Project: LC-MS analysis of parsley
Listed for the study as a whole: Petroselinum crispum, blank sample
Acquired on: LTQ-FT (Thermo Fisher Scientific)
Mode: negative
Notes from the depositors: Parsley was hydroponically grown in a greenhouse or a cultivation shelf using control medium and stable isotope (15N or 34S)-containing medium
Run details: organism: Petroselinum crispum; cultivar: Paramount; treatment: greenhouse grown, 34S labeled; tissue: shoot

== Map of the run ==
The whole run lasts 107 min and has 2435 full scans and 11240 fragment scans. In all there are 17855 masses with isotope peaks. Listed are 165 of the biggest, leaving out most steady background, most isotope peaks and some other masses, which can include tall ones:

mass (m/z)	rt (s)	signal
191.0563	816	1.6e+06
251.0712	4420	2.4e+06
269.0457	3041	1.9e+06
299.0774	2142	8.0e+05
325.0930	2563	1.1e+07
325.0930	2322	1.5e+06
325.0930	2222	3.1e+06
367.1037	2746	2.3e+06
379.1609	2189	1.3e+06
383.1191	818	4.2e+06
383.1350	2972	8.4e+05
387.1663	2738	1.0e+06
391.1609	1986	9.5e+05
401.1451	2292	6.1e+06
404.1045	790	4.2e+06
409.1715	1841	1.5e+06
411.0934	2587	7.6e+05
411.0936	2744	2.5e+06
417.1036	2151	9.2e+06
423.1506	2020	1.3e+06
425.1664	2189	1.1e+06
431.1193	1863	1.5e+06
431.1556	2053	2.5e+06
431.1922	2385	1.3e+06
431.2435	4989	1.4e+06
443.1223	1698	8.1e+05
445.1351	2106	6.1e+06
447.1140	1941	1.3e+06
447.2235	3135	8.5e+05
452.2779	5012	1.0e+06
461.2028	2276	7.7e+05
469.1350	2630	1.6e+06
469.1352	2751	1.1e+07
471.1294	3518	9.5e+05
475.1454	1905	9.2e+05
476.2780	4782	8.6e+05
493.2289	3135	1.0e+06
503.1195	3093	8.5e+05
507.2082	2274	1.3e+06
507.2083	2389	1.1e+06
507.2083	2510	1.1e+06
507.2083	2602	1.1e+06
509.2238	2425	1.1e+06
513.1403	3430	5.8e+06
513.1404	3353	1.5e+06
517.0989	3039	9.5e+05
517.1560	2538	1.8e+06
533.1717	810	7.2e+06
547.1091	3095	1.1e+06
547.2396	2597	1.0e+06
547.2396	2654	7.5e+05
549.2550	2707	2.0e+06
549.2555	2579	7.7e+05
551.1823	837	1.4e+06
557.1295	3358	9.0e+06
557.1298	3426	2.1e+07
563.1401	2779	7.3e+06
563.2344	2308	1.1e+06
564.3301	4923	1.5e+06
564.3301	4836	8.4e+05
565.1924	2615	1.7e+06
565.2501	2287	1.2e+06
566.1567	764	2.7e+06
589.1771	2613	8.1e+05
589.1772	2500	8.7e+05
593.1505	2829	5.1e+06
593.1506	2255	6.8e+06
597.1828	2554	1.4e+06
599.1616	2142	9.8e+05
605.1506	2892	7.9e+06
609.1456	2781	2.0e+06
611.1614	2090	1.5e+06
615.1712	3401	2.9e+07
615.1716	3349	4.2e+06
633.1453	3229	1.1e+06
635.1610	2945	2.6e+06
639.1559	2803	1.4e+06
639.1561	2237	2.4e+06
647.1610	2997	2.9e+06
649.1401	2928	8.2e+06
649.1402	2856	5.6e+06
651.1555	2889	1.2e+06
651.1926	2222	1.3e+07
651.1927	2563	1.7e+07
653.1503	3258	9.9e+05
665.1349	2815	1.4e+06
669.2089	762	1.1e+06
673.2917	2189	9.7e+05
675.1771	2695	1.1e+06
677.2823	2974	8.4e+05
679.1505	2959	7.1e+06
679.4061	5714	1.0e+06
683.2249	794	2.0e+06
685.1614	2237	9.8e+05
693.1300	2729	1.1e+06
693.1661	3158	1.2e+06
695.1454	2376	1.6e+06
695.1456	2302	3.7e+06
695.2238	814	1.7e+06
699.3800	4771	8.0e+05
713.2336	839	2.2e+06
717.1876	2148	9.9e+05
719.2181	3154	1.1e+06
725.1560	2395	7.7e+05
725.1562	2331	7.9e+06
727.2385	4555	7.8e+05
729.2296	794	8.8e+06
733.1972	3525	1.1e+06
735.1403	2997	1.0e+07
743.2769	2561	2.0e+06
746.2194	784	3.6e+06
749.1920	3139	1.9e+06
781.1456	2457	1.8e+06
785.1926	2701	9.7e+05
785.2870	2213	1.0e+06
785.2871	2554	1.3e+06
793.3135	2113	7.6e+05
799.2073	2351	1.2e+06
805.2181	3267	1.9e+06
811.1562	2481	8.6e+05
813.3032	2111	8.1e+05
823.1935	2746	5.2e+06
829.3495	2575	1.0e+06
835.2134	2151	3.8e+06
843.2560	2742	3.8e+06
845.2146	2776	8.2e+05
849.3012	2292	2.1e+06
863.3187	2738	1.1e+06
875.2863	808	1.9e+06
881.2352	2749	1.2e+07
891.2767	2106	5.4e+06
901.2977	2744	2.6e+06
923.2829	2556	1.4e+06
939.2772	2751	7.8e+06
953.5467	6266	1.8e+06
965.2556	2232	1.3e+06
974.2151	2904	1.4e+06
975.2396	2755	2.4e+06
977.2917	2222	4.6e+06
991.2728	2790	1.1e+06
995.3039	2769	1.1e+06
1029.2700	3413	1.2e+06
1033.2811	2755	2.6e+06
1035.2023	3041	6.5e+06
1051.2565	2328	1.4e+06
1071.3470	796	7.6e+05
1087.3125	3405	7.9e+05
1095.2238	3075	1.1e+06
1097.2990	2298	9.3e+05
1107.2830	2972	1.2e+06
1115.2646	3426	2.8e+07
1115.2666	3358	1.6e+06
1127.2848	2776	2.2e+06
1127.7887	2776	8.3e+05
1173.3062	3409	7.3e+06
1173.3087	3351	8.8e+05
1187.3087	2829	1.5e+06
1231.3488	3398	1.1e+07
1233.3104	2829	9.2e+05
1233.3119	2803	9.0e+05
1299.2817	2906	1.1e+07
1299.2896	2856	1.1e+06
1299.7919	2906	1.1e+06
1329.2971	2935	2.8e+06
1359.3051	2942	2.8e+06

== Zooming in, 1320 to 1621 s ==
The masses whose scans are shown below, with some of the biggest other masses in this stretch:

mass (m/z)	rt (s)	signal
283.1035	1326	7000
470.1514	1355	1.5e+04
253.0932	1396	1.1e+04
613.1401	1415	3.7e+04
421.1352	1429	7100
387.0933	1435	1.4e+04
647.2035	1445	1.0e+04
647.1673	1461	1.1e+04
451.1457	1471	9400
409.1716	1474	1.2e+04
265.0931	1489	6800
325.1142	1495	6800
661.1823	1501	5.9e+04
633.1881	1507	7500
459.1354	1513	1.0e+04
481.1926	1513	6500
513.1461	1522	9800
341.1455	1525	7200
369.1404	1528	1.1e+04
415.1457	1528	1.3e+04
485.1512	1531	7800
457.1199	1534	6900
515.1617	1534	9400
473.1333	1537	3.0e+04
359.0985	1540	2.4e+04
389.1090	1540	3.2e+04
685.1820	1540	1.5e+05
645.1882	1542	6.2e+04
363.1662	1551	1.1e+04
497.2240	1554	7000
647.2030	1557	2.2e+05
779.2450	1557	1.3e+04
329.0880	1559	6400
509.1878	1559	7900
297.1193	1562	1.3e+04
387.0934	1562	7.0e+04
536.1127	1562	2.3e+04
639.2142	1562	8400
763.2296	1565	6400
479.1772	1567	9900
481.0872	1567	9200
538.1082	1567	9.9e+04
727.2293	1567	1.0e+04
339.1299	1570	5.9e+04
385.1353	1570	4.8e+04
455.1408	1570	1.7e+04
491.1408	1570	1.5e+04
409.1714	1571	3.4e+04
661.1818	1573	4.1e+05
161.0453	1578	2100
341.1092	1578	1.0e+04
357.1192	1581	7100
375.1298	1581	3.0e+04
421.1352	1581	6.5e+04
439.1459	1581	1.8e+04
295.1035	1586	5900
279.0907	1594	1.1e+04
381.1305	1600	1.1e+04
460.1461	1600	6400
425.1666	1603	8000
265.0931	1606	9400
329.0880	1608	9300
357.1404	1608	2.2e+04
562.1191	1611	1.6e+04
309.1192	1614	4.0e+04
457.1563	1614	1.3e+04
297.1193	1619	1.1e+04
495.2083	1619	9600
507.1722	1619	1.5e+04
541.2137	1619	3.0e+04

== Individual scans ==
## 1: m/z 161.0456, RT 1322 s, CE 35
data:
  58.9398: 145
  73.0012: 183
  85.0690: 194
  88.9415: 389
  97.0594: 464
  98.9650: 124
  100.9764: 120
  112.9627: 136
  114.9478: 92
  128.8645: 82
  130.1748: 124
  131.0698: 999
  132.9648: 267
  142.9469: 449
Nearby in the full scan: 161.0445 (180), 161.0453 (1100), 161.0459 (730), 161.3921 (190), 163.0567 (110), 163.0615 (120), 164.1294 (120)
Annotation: Tentative composition C6H9O5-. Some main peaks are unassigned, so the spectrum may be mixed.

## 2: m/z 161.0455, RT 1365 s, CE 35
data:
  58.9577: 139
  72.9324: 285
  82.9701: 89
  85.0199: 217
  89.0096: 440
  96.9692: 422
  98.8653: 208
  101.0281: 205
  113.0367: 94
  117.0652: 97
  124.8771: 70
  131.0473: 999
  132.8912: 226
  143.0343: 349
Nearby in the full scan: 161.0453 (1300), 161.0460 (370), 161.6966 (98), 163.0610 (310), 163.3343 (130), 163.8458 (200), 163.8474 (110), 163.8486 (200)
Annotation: Tentative composition C6H9O5-. Some main peaks are unassigned, so the spectrum may be mixed.

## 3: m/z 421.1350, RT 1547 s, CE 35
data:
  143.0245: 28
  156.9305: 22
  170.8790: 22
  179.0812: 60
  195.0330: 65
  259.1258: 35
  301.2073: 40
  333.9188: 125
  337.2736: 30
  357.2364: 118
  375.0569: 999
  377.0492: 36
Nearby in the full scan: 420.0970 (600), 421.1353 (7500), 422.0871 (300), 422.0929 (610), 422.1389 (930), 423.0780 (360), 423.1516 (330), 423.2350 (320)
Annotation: Tentative composition C17H25O12-. This scan alone may not settle the call. Some main peaks are unassigned, so the spectrum may be mixed.

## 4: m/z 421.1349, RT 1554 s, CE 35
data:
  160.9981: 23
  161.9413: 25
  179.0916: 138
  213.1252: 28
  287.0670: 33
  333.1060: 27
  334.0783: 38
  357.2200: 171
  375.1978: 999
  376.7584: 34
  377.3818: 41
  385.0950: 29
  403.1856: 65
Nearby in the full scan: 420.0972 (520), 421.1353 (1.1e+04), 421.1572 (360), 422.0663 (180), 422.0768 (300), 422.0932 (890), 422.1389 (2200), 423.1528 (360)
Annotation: Tentative composition C17H25O12-. This scan alone may not settle the call. Some main peaks are unassigned, so the spectrum may be mixed.

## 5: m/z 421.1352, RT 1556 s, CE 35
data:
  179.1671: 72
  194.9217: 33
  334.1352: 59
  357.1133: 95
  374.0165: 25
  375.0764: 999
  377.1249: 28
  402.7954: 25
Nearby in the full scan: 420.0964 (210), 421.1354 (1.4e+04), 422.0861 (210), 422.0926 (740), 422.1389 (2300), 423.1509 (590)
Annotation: Tentative composition C17H25O12-. This scan alone may not settle the call. Some main peaks are unassigned, so the spectrum may be mixed.

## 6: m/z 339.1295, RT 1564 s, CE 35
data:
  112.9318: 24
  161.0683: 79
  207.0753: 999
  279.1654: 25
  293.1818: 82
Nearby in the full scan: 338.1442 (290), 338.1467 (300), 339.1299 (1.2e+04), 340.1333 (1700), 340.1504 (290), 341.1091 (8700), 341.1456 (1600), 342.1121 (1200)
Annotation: Tentative composition C13H23O10-. This ion alone may not settle the call. Some main peaks are unassigned, so the spectrum may be mixed.

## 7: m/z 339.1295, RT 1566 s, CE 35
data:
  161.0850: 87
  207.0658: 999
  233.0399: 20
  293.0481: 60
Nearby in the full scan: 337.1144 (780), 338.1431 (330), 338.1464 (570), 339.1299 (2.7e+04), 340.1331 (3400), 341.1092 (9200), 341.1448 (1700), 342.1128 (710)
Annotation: Tentative composition C13H23O10-. This ion alone may not settle the call.
Annotated peaks: 207.0658: C11H11O4-

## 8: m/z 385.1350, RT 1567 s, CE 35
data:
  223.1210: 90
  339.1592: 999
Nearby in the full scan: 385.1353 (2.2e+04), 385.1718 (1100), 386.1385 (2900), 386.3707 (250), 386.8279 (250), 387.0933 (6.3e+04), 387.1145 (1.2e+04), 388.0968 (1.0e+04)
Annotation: Tentative composition C14H25O12-. This scan alone may not settle the call. Some main peaks are unassigned, so the spectrum may be mixed.

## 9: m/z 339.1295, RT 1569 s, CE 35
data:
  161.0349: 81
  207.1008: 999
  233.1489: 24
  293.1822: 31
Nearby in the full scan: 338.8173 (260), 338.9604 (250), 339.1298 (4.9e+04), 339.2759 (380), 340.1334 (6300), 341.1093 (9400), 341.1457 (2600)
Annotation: Tentative composition C13H23O10-. This ion alone may not settle the call.

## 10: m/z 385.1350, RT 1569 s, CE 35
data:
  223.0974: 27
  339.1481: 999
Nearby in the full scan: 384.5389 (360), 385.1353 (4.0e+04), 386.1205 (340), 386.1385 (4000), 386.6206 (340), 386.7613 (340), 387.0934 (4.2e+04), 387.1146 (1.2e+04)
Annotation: Tentative composition C14H25O12-. This scan alone may not settle the call. Some main peaks are unassigned, so the spectrum may be mixed.

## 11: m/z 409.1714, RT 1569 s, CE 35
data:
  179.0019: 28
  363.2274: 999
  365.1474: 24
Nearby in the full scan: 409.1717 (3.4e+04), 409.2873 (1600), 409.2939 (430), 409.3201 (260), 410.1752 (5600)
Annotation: Ion formula C17H29O11-; adduct and structure open. This scan alone may not settle the call. Some main peaks are unassigned, so the spectrum may be mixed.

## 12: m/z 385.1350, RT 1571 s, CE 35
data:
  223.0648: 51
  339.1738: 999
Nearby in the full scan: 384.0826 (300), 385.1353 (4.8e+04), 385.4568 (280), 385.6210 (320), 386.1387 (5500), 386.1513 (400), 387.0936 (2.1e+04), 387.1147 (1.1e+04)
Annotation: Tentative composition C14H25O12-. This scan alone may not settle the call. Some main peaks are unassigned, so the spectrum may be mixed.

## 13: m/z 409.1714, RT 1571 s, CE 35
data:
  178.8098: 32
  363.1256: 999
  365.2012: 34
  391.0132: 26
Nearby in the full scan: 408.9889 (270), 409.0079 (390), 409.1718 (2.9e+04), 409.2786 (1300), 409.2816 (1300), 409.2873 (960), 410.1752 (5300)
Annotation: Ion formula C17H29O11-; adduct and structure open. This scan alone may not settle the call. Some main peaks are unassigned, so the spectrum may be mixed.

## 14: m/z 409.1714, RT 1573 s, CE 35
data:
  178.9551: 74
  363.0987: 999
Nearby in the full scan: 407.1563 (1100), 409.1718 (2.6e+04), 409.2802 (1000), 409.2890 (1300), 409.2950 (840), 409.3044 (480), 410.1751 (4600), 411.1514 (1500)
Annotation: Ion formula C17H29O11-; adduct and structure open. This scan alone may not settle the call. Some main peaks are unassigned, so the spectrum may be mixed.

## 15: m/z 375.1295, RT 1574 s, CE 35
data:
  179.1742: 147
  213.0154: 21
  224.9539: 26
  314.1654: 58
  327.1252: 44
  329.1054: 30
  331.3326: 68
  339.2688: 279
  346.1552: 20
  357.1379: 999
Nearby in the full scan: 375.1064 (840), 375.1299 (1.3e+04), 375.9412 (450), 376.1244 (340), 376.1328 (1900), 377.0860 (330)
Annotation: Ion formula C16H23O10-; adduct and structure open. This ion alone may not settle the call. Some main peaks are unassigned, so the spectrum may be mixed.

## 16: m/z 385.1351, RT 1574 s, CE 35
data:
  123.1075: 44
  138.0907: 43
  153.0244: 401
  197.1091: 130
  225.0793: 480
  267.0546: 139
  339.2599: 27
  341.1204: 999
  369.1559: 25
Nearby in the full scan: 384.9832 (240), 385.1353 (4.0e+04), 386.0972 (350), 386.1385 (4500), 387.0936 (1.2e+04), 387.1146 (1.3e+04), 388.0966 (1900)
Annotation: Tentative composition C14H25O12-. This scan alone may not settle the call. Some main peaks are unassigned, so the spectrum may be mixed.

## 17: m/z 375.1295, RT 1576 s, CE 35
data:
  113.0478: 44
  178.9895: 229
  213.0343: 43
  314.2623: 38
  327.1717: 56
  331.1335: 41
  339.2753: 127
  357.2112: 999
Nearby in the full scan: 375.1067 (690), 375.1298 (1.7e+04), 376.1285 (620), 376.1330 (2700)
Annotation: Ion formula C16H23O10-; adduct and structure open. This ion alone may not settle the call. Some main peaks are unassigned, so the spectrum may be mixed.

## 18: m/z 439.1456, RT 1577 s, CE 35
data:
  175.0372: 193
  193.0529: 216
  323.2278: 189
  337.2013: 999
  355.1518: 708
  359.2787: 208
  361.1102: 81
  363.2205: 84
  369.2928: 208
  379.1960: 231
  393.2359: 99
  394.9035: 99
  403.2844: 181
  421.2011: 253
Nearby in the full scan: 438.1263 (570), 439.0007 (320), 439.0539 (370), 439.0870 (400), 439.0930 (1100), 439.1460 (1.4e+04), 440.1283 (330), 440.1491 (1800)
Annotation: Tentative composition C17H27O13-. This scan alone may not settle the call. Some main peaks are unassigned, so the spectrum may be mixed.

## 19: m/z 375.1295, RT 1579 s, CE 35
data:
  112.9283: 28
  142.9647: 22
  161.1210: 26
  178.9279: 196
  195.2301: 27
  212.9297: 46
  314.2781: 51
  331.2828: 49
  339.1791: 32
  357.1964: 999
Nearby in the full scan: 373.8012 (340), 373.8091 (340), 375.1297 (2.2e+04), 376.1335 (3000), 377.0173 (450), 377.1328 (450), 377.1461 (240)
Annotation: Ion formula C16H23O10-; adduct and structure open. This ion alone may not settle the call. Some main peaks are unassigned, so the spectrum may be mixed.

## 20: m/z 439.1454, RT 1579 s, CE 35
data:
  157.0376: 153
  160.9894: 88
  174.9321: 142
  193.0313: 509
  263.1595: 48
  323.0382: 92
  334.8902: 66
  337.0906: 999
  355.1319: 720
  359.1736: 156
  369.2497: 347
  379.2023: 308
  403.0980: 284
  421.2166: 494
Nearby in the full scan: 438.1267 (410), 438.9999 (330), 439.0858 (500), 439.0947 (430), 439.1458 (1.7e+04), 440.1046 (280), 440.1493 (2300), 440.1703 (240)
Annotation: Tentative composition C17H27O13-. This scan alone may not settle the call. Some main peaks are unassigned, so the spectrum may be mixed.

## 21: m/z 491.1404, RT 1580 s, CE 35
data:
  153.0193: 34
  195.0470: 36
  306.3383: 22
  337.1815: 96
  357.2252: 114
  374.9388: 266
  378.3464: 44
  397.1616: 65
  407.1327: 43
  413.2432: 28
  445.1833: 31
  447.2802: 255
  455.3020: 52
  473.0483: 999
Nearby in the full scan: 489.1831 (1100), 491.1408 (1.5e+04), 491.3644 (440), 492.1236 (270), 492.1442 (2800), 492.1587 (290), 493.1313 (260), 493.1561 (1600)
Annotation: Tentative composition C20H27O14-. Some main peaks are unassigned, so the spectrum may be mixed.

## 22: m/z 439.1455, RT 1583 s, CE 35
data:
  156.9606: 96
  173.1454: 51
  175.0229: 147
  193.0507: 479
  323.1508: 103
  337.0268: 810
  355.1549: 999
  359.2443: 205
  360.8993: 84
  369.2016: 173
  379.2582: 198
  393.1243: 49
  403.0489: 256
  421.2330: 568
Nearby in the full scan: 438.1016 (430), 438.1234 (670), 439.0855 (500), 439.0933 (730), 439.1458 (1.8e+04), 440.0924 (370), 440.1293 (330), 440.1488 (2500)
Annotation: Tentative composition C17H27O13-. This scan alone may not settle the call. Some main peaks are unassigned, so the spectrum may be mixed.

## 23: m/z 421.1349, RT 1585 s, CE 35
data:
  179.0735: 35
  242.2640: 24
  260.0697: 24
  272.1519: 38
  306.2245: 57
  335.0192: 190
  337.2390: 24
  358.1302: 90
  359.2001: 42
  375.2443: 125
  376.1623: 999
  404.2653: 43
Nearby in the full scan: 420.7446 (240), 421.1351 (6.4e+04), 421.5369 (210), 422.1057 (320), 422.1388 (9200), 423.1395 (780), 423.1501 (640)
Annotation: Ion formula C17H25O12-; adduct and structure open. This scan alone may not settle the call. Some main peaks are unassigned, so the spectrum may be mixed.

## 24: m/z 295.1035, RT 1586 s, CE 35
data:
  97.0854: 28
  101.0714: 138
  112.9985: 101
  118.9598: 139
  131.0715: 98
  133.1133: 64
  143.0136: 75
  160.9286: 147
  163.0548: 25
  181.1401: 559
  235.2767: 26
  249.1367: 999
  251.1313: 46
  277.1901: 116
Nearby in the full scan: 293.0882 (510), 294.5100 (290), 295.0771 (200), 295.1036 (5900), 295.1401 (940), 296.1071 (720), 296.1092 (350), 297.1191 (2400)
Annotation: No annotation.

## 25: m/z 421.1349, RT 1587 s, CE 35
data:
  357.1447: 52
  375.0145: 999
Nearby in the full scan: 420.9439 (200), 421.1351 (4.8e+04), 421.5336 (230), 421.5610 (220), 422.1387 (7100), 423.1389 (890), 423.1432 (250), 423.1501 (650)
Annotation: Ion formula C17H25O12-; adduct and structure open. This scan alone may not settle the call. Some main peaks are unassigned, so the spectrum may be mixed.

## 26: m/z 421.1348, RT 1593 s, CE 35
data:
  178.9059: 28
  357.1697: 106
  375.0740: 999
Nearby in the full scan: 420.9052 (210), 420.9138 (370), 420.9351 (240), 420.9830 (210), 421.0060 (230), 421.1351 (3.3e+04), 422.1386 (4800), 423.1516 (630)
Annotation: Tentative composition C17H25O12-. This ion alone may not settle the call. Some main peaks are unassigned, so the spectrum may be mixed.

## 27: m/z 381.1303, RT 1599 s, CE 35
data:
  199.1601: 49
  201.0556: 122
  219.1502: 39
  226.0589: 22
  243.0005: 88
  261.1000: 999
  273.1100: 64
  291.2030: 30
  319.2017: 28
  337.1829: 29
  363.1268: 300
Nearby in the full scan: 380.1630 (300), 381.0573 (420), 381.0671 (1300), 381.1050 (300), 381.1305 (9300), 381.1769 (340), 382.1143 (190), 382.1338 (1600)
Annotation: Formula candidates: C17H21N2O8-, score 0.79. The first would be C17H22N2O8 as [M-H]-. Assuming C17H21N2O8-: assigned product ions: 273.1100 C11H17N2O6-, 201.0556 C12H9O3-.

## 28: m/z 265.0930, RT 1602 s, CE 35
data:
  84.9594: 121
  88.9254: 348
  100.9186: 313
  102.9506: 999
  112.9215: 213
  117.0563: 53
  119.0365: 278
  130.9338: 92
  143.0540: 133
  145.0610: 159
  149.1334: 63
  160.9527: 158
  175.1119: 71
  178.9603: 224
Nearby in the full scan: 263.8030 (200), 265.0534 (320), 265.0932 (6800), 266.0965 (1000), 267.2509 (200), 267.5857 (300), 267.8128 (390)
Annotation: No annotation.

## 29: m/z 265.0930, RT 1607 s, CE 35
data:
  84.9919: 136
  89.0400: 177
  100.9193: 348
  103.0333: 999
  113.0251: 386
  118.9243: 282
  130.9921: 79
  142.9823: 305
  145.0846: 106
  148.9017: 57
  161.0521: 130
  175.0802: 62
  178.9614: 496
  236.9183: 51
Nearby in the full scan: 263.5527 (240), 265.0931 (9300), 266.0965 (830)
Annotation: No confident match or formula.

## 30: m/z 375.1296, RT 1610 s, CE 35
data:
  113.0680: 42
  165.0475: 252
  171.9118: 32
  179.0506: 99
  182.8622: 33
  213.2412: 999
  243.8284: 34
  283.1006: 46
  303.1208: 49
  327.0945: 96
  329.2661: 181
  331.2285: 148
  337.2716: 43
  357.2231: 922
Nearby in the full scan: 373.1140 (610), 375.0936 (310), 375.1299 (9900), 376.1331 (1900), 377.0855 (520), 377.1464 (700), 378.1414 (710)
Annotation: Tentative composition C16H23O10-. This scan alone may not settle the call. Some main peaks are unassigned, so the spectrum may be mixed.

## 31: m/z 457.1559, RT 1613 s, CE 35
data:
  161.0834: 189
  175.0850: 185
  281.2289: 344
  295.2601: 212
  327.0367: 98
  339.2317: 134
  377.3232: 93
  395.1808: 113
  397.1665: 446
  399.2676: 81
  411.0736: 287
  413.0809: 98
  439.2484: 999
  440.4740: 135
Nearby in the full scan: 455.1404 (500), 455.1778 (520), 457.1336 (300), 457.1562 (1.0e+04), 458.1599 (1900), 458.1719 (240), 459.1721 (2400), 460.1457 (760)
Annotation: Tentative composition C17H29O14-. This scan alone may not settle the call. Some main peaks are unassigned, so the spectrum may be mixed.

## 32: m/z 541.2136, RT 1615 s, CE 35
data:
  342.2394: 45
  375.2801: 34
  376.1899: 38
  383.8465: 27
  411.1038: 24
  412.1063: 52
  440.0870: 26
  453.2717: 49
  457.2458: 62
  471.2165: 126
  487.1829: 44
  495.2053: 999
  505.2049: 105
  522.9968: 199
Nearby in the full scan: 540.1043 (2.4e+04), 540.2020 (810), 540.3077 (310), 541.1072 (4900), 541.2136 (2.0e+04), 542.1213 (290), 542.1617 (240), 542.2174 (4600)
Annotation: Tentative composition C22H37O15-.

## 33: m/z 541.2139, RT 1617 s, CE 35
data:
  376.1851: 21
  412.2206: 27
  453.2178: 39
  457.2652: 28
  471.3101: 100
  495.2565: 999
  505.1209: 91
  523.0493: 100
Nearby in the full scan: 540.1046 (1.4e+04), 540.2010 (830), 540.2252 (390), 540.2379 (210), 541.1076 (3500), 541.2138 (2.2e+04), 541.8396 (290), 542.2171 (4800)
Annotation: Tentative composition C22H37O15-. This scan alone may not settle the call. Some main peaks are unassigned, so the spectrum may be mixed.

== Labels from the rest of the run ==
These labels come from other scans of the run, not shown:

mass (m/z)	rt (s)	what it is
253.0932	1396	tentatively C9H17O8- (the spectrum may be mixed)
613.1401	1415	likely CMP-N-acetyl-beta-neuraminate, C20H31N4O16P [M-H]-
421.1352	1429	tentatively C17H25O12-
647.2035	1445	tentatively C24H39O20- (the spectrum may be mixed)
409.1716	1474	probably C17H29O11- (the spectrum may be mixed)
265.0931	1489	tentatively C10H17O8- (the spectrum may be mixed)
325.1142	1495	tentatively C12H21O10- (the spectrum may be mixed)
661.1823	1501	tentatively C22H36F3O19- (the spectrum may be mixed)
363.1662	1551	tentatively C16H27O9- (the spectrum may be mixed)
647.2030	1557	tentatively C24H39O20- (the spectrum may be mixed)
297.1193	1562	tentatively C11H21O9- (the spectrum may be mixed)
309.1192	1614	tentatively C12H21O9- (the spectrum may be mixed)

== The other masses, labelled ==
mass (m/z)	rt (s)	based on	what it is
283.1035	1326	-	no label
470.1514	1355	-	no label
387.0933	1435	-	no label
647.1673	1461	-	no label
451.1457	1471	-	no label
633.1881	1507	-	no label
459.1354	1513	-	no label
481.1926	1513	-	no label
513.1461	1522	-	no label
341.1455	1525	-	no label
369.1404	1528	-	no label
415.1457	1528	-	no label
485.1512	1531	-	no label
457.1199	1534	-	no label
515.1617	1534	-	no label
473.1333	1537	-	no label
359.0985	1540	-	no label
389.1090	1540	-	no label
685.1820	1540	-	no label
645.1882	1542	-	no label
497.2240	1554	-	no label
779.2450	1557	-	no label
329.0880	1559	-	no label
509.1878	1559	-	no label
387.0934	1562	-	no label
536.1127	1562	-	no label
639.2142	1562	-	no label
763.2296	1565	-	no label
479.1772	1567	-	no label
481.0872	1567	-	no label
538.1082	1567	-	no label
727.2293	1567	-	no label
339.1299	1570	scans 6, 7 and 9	tentatively C13H23O10- (the spectrum may be mixed)
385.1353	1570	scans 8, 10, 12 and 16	tentatively C14H25O12- (the spectrum may be mixed)
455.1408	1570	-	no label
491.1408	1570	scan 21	tentatively C20H27O14- (the spectrum may be mixed)
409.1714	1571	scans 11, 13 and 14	probably C17H29O11- (the spectrum may be mixed)
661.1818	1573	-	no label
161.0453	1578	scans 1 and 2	tentatively C6H9O5- (the spectrum may be mixed)
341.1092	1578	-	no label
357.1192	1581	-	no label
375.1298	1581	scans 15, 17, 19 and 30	probably C16H23O10- (the spectrum may be mixed)
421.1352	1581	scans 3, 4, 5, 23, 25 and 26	tentatively C17H25O12- (the spectrum may be mixed)
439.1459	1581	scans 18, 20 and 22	tentatively C17H27O13- (the spectrum may be mixed)
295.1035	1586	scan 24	no label
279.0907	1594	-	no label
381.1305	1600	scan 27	no label
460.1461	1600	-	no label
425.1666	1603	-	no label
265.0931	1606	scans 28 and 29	no label
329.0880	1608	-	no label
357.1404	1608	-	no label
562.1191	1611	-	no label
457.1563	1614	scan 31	tentatively C17H29O14- (the spectrum may be mixed)
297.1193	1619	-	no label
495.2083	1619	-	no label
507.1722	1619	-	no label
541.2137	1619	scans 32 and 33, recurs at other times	tentatively C22H37O15- (perhaps background, or a peak's tail)